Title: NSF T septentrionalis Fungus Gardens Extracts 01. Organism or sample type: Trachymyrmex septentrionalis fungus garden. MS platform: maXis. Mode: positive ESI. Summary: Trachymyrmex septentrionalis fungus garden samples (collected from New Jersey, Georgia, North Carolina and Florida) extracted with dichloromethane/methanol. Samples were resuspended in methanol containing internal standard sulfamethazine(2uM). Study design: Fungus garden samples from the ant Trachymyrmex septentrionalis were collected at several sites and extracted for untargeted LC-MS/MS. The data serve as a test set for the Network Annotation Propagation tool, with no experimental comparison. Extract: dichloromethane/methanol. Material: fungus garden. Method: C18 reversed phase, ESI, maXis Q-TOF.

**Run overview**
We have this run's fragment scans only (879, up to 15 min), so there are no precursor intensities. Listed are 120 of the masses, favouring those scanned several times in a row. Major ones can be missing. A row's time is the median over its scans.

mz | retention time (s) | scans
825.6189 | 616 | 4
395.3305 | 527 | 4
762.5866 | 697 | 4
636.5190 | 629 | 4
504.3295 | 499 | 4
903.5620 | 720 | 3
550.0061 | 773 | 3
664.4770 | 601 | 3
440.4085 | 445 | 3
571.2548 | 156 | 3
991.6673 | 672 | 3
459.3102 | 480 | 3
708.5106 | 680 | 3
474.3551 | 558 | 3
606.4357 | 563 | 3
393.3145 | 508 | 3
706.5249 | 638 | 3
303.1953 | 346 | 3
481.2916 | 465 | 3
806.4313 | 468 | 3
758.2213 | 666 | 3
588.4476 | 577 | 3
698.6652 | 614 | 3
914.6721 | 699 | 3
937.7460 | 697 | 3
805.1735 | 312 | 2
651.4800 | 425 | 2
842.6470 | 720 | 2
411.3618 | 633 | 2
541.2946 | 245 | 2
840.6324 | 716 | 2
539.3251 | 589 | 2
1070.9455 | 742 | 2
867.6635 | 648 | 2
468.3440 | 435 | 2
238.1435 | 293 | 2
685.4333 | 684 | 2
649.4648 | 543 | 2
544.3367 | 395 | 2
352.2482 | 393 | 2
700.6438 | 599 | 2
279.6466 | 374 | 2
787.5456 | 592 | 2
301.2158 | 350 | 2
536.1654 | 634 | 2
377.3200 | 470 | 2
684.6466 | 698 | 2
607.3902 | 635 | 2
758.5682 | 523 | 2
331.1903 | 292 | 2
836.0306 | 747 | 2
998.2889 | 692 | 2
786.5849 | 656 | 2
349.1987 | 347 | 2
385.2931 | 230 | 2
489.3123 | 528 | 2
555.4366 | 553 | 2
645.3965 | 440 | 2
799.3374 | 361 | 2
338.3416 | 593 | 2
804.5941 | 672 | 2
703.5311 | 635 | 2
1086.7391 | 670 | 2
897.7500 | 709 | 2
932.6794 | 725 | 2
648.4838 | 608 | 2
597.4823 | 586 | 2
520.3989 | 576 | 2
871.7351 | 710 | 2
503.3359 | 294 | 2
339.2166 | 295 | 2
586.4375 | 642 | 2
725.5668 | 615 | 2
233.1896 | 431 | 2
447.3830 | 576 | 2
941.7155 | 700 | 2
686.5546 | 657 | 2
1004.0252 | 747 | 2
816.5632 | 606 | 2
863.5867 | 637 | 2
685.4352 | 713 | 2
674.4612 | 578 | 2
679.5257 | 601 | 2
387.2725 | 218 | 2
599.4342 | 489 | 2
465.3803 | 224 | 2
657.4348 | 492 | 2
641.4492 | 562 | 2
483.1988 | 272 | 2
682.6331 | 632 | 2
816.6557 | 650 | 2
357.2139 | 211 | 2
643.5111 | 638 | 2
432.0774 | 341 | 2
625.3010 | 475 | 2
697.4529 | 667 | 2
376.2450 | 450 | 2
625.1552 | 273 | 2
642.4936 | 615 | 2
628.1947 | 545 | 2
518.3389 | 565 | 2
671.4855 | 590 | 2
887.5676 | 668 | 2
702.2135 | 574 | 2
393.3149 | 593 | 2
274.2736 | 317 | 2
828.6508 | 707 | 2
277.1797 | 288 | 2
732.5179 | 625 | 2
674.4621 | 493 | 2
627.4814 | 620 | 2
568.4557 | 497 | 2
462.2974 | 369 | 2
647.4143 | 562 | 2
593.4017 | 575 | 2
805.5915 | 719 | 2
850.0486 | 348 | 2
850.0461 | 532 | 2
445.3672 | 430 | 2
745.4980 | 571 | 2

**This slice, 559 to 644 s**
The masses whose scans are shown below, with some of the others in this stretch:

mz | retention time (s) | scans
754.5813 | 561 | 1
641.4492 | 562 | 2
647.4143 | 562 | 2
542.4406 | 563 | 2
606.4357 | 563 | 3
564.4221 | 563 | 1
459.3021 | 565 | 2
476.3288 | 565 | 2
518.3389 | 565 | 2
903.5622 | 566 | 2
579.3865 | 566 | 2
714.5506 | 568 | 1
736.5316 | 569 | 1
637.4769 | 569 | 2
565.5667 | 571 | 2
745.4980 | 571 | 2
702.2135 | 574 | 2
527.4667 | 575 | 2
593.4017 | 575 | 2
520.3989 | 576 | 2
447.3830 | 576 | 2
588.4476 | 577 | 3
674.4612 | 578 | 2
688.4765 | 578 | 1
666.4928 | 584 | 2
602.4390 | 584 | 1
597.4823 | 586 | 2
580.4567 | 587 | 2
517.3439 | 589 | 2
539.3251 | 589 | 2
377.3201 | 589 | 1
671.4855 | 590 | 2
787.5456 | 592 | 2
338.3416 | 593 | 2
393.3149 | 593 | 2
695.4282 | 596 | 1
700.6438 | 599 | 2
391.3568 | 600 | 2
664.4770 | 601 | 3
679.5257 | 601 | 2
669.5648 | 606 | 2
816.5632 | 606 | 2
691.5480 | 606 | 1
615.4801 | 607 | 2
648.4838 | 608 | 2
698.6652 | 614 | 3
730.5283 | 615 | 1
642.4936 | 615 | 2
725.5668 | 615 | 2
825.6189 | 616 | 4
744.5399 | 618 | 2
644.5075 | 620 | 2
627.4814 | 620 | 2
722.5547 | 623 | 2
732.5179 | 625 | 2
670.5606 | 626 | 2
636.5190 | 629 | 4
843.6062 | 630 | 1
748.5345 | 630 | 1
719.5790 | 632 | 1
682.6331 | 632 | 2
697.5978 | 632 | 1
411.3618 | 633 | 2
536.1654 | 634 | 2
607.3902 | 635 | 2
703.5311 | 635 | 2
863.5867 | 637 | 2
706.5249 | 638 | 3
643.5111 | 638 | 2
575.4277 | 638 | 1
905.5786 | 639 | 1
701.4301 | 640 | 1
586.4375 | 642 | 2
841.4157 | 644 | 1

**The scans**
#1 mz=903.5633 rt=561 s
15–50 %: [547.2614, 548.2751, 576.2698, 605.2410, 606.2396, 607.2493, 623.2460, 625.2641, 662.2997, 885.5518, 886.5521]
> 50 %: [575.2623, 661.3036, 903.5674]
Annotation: C55H75N4O7+; most likely C55H74N4O7 as [M+H]+. No structure assigned. Class: Tetrapyrroles and derivatives. A better scan would help confirm this.
Fragment ions: 548.2751: C31H38N3O6+; 576.2698: C32H38N3O7+; 605.2410: C35H33N4O6+; 625.2641: C35H37N4O7+; 661.3036: C39H41N4O6+; 662.2997: C40H42N2O7+•; 885.5518: C55H73N4O6+ (H2O lost); 903.5674: C55H75N4O7+ (precursor)

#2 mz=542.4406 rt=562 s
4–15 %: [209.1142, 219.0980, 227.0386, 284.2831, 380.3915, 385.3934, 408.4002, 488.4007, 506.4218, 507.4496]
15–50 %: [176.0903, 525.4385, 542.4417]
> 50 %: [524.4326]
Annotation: Best ion formula, uncertain: C31H60NO6+.
Fragment ions: 506.4218: C31H56NO4+ (2 H2O lost); 524.4326: C31H58NO5+ (H2O lost); 542.4417: C31H60NO6+ (precursor)

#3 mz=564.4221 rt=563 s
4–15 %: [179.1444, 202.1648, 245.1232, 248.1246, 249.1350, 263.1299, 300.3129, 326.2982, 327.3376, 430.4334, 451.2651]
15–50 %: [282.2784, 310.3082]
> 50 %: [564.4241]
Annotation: Best ion formula, uncertain: C31H59NNaO6+. This ion alone may not settle the call.

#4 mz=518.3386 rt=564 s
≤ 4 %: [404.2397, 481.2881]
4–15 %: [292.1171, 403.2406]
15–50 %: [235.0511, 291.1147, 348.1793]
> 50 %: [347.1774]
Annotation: C30H49NO4P+; most likely C30H45O4P as [M+NH4]+. No structure assigned.
Fragment ions: 235.0511: C12H12O3P+; 291.1147: C16H20O3P+; 347.1774: C20H28O3P+; 403.2406: C24H36O3P+
Structure candidates for C30H45O4P [M+NH4]+, most likely first: 20% CC(=O)OP(Oc1ccc(C(C)(C)C)cc1C(C)(C)C)Oc1ccc(C(C)(C)C)cc1C(C)(C)C (in silico); 80% none of these

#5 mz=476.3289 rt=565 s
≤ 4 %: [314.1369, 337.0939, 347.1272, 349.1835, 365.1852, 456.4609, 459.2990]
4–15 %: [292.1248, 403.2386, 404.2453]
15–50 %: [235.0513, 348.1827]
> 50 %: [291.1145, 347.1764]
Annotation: [M+NH4]+ of C28H43O3P; best candidate, uncertain: bis(2,4-ditert-butylphenyl) hydrogen phosphite, CC(C)(C)c1ccc(OP(O)Oc2ccc(C(C)(C)C)cc2C(C)(C)C)c(C(C)(C)C)c1. Class: Benzene and substituted derivatives.
Fragment ions: 235.0513: C12H12O3P+; 291.1145: C16H20O3P+; 347.1764: C20H28O3P+; 403.2386: C24H36O3P+ (C4H11N lost)
Structure candidates for C28H43O3P [M+NH4]+, most likely first: 56% bis(2,4-ditert-butylphenyl) hydrogen phosphite, CC(C)(C)c1ccc(OP(O)Oc2ccc(C(C)(C)C)cc2C(C)(C)C)c(C(C)(C)C)c1; 44% none of these

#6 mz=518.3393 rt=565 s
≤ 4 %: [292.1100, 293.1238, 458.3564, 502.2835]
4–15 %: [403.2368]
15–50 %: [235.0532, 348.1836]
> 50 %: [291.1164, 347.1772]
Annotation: C30H49NO4P+; most likely C30H45O4P as [M+NH4]+. No structure assigned.

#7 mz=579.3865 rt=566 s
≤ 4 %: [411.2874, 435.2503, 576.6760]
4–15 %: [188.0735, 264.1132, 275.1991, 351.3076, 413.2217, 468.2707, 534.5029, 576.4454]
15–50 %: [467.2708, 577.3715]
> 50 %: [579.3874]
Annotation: Not annotated.

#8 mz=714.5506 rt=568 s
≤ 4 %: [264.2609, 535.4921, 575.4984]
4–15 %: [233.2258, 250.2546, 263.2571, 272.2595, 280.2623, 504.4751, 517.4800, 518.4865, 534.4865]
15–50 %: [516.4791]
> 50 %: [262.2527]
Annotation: Tentatively the lipid HexCer 34:2;O3 (C40H75NO9, [M+H]+).
Fragment ions: 233.2258: C17H29+; 262.2527: C18H32N+; 280.2623: C18H34NO+; 504.4751: C33H62NO2+; 516.4791: C34H62NO2+; 534.4865: C34H64NO3+

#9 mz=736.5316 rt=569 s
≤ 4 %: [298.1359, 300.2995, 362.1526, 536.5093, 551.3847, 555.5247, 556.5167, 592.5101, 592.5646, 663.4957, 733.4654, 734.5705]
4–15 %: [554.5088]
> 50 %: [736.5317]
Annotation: Appears at about the same time as scan 8, and the two masses fit one molecule, C40H75NO9, as [M+H]+ there and [M+Na]+ here. That would make the ion C40H75NNaO9+.

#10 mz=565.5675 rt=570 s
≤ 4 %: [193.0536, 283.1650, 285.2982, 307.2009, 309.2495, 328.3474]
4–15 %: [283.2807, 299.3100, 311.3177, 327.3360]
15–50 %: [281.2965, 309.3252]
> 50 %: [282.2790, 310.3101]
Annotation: [M+H]+ of C36H72N2O2; probably N-[2-(hexadecanoylamino)ethyl]octadecanamide, CCCCCCCCCCCCCCCCCC(=O)NCCNC(=O)CCCCCCCCCCCCCCC or a near isomer.
Fragment ions: 282.2790: C18H36NO+; 309.3252: C20H41N2+; 310.3101: C20H40NO+; 327.3360: C20H43N2O+

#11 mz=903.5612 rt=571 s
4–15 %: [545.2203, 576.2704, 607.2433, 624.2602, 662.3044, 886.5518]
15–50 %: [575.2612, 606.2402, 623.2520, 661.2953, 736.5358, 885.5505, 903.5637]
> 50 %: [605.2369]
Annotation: C55H75N4O7+; most likely C55H74N4O7 as [M+H]+. No structure assigned. A better scan would help confirm this.
Fragment ions: 545.2203: C33H29N4O4+; 575.2612: C32H37N3O7+•; 576.2704: C32H38N3O7+; 605.2369: C35H33N4O6+; 623.2520: C35H35N4O7+; 624.2602: C35H36N4O7+•; 885.5505: C55H73N4O6+ (H2O lost); 903.5637: C55H75N4O7+ (precursor)

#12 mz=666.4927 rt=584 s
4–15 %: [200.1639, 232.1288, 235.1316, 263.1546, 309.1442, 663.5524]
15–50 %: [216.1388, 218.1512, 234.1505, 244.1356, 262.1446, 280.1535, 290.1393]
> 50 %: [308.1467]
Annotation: Best ion formula, uncertain: C38H68NO8+. This ion alone may not settle the call.
Fragment ions: 200.1639: C11H22NO2+; 216.1388: C14H18NO+; 235.1316: C14H19O3+; 262.1446: C15H20NO3+; 280.1535: C15H22NO4+; 290.1393: C16H20NO4+

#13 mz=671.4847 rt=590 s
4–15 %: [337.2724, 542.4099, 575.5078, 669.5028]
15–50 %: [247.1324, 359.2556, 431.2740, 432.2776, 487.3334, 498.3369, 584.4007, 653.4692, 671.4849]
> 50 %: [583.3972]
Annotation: Best ion formula, uncertain: C39H68NaO7+.
Fragment ions: 247.1324: C15H19O3+; 359.2556: C21H36NaO3+; 583.3972: C34H56NaO6+ (C5H12O lost); 671.4849: C39H68NaO7+ (precursor)

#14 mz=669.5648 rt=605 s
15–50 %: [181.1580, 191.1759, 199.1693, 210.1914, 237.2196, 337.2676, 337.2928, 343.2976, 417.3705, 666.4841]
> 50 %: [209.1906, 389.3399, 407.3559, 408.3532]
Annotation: Best ion formula, uncertain: C40H77O7+. A better scan would help confirm this. Much of the strong signal is not assigned to this ion.

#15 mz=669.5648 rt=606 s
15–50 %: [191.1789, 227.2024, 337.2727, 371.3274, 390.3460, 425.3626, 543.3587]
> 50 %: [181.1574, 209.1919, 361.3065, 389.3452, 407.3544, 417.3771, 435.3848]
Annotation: Best ion formula, uncertain: C40H77O7+. A better scan would help confirm this.

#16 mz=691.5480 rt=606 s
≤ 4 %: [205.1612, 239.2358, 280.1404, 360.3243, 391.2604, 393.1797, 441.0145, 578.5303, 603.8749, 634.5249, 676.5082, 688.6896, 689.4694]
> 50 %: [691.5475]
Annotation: Best ion formula, uncertain: C40H76NaO7+. This ion alone may not settle the call.

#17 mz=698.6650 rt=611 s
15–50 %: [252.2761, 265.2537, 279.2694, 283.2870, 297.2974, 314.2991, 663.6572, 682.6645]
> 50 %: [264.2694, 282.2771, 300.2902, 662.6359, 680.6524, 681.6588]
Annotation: Ion formula C43H88NO5+; adduct and structure open. A better scan would help confirm this.

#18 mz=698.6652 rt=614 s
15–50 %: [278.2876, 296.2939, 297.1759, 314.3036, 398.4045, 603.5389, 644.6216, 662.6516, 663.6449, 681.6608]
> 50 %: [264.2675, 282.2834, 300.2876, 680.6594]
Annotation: Best ion formula, uncertain: C43H88NO5+.

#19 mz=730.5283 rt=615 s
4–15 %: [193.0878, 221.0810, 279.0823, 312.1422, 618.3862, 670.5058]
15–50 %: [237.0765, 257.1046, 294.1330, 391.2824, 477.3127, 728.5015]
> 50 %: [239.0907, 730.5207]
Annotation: Losses from the precursor: C2H4O2 to 670.5058. Ranked ion formulas (unconfirmed): C40H76NO8S+ 0.64. If right, neutral C40H75NO8S, [M+H]+. If C40H76NO8S+: assigned ions: 670.5058 C38H72NO6S+, 391.2824 C24H39O4+, 312.1422 C19H22NOS+, 294.1330 C15H20NO5+, 279.0823 C18H15OS+, 257.1046 C9H21O6S+, 239.0907 C12H15O5+, 237.0765 C12H13O5+, 221.0810 C12H13O4+.

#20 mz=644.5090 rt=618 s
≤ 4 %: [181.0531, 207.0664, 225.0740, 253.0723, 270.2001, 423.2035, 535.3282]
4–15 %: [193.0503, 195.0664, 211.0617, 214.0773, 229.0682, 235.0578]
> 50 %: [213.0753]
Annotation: Best ion formula, uncertain: C36H70NO8+. A better scan would help confirm this.
Fragment ions: 193.0503: C10H9O4+; 213.0753: C10H13O5+

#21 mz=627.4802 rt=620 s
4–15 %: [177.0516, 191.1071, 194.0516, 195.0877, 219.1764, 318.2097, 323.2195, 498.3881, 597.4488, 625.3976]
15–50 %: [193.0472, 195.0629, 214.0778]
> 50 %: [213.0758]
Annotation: Best ion formula, uncertain: C36H67O8+. This ion alone may not settle the call.

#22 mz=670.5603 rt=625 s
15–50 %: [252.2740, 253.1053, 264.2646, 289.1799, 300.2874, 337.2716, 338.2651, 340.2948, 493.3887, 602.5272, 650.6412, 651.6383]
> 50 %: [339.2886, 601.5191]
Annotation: Ion formula C39H76NO7+; adduct and structure open. A better scan would help confirm this.

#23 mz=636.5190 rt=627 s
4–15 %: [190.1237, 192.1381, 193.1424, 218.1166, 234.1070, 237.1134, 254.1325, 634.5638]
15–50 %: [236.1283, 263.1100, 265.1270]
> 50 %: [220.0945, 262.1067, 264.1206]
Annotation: Best ion formula, uncertain: C38H70NO6+. A better scan would help confirm this.
Fragment ions: 192.1381: C12H18NO+; 193.1424: C9H21O4+; 218.1166: C13H16NO2+; 236.1283: C13H18NO3+; 262.1067: C14H16NO4+

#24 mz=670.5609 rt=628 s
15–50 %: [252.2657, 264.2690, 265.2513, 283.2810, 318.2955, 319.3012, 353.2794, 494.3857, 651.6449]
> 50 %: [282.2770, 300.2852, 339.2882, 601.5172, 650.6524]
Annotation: Best ion formula, uncertain: C39H76NO7+.

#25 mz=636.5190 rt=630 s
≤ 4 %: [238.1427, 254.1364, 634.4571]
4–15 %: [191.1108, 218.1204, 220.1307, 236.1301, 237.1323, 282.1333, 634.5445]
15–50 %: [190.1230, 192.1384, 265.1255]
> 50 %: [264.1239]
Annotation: Best ion formula, uncertain: C38H70NO6+. A better scan would help confirm this.
Fragment ions: 190.1230: C12H16NO+; 192.1384: C12H18NO+; 264.1239: C14H18NO4+; 282.1333: C14H20NO5+

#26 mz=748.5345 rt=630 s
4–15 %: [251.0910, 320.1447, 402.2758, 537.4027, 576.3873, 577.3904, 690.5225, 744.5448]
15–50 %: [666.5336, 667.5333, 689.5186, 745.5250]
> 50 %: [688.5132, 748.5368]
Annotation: Best ion formula, uncertain: C41H75NNaO9+. This ion alone may not settle the call.

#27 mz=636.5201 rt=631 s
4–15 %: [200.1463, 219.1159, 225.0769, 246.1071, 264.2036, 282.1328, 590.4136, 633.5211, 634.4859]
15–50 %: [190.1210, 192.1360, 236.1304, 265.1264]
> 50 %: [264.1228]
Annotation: Best ion formula, uncertain: C38H70NO6+. A better scan would help confirm this.
Fragment ions: 219.1159: C17H15+; 264.1228: C14H18NO4+; 282.1328: C14H20NO5+

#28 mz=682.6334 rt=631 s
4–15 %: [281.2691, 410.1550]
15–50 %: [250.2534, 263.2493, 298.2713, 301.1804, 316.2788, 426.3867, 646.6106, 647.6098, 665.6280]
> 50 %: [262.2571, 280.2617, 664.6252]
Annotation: Ion formula C42H84NO5+; adduct and structure open.

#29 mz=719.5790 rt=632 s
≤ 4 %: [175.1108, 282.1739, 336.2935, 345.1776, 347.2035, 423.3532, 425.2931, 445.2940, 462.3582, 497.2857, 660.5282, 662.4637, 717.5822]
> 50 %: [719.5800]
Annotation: Best ion formula, uncertain: C42H80NaO7+. This ion alone may not settle the call.

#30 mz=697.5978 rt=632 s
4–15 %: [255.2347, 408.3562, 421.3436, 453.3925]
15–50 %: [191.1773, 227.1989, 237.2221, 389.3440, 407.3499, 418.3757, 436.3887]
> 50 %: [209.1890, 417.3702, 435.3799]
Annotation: Best ion formula, uncertain: C42H81O7+. A better scan would help confirm this.

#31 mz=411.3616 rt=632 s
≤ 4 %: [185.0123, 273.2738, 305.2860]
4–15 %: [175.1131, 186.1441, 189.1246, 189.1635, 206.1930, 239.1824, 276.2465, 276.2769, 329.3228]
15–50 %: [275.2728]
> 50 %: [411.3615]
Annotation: Best ion formula, uncertain: C29H47O+.

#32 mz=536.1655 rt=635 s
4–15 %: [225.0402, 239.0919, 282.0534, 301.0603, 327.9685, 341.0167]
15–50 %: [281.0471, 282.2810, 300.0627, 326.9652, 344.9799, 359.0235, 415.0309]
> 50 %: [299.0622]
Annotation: Likely siloxane background ion.

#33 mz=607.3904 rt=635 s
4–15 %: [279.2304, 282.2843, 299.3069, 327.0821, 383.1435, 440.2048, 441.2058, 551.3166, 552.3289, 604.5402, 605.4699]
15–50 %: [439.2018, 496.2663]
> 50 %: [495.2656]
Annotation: Best ion formula, uncertain: C38H56O4P+. A better scan would help confirm this.
Fragment ions: 439.2018: C26H32O4P+; 495.2656: C30H40O4P+

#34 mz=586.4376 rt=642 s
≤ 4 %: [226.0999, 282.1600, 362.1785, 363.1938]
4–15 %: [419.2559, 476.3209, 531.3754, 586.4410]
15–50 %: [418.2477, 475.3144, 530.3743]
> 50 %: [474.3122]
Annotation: C36H61NO3P+; most likely C36H60NO3P as [M+H]+. No structure assigned. Class: Benzene and substituted derivatives. A better scan would help confirm this.
Fragment ions: 474.3122: C28H45NO3P+; 530.3743: C32H53NO3P+ (C4H8 lost); 586.4410: C36H61NO3P+ (precursor)
Structure candidates for C36H60NO3P [M+H]+, most likely first: 9% CCCCN(CCCC)P(=O)(Oc1ccc(C(C)(C)C)cc1C(C)(C)C)Oc1ccc(C(C)(C)C)cc1C(C)(C)C (in silico); 3% CC(C)(C)c1cc(C(C)(C)C)c(OP(N)(=O)Oc2c(C(C)(C)C)cc(C(C)(C)C)cc2C(C)(C)C)c(C(C)(C)C)c1 (in silico); 88% none of these

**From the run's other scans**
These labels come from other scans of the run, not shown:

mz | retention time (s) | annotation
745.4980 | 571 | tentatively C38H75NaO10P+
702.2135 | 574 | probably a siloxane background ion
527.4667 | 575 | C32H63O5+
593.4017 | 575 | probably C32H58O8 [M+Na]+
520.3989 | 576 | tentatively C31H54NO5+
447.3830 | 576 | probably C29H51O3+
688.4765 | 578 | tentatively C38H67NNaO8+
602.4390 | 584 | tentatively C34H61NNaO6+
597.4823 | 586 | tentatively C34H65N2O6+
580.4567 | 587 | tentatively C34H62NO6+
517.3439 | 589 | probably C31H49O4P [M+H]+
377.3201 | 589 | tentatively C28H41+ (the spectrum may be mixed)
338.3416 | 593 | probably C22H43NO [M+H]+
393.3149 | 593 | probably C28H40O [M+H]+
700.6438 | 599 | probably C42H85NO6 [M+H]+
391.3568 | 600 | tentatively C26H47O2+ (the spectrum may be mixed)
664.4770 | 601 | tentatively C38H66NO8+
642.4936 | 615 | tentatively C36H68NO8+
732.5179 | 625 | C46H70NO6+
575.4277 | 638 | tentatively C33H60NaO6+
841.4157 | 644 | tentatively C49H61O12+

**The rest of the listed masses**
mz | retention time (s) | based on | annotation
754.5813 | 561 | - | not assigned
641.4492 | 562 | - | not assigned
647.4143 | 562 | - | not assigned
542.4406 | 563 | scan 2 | tentatively C31H60NO6+
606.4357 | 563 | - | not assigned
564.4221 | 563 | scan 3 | tentatively C31H59NNaO6+
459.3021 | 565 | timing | probably [M+H]+ of the molecule that gives 476.3288 (C28H43O3P), usually a lab contaminant
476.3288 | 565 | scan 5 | tentatively bis(2,4-ditert-butylphenyl) hydrogen phosphite, C28H43O3P [M+NH4]+, usually a lab contaminant
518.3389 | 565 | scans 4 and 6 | probably C30H45O4P [M+NH4]+
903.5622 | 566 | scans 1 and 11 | probably C55H74N4O7 [M+H]+
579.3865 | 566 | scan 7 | not assigned
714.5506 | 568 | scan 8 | tentatively HexCer 34:2;O3, C40H75NO9 [M+H]+
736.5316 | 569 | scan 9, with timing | probably [M+Na]+ of the molecule that gives 714.5506 (tentatively HexCer 34:2;O3)
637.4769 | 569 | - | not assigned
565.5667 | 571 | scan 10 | likely N-[2-(hexadecanoylamino)ethyl]octadecanamide or an isomer, C36H72N2O2 [M+H]+, usually a lab contaminant
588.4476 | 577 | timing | probably [M+NH4]+ of the molecule that gives 593.4017 (C32H58O8)
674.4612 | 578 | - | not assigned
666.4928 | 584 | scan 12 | tentatively C38H68NO8+
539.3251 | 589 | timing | probably [M+Na]+ of the molecule that gives 517.3439 (C31H49O4P)
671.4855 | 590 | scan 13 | tentatively C39H68NaO7+
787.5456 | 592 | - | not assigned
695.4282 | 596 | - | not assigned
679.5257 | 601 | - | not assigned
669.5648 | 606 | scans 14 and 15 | tentatively C40H77O7+ (the spectrum may be mixed)
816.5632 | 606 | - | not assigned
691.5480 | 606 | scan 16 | tentatively C40H76NaO7+
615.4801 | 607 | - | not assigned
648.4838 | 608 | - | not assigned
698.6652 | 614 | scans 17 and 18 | probably C43H88NO5+
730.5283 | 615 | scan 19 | not assigned
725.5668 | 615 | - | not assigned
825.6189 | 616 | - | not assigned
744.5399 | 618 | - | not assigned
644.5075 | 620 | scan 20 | tentatively C36H70NO8+
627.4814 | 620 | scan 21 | tentatively C36H67O8+
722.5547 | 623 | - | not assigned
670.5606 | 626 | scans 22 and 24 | probably C39H76NO7+
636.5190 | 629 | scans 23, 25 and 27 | tentatively C38H70NO6+
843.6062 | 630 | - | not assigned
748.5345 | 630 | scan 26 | tentatively C41H75NNaO9+
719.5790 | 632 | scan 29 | tentatively C42H80NaO7+
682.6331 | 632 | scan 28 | probably C42H84NO5+
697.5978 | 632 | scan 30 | tentatively C42H81O7+
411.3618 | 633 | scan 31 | tentatively C29H47O+
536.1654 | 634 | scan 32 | probably a siloxane background ion
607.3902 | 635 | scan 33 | tentatively C38H56O4P+
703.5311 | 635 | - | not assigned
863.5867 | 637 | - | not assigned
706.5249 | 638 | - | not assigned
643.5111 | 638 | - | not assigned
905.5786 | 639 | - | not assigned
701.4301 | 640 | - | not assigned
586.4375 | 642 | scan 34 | probably C36H60NO3P [M+H]+

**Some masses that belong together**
- At 565 s, 2 masses probably come from one molecule, tentatively bis(2,4-ditert-butylphenyl) hydrogen phosphite (C28H43O3P), usually a lab contaminant: 476.3288 [M+NH4]+ and 459.3021 [M+H]+.
- At 568 s, 2 masses probably come from one molecule, tentatively HexCer 34:2;O3 (C40H75NO9): 714.5506 [M+H]+ and 736.5316 [M+Na]+.
- At 575 s, 2 masses probably come from one molecule, C32H58O8: 593.4017 [M+Na]+ and 588.4476 [M+NH4]+.
- At 589 s, 2 masses probably come from one molecule, C31H49O4P: 517.3439 [M+H]+ and 539.3251 [M+Na]+.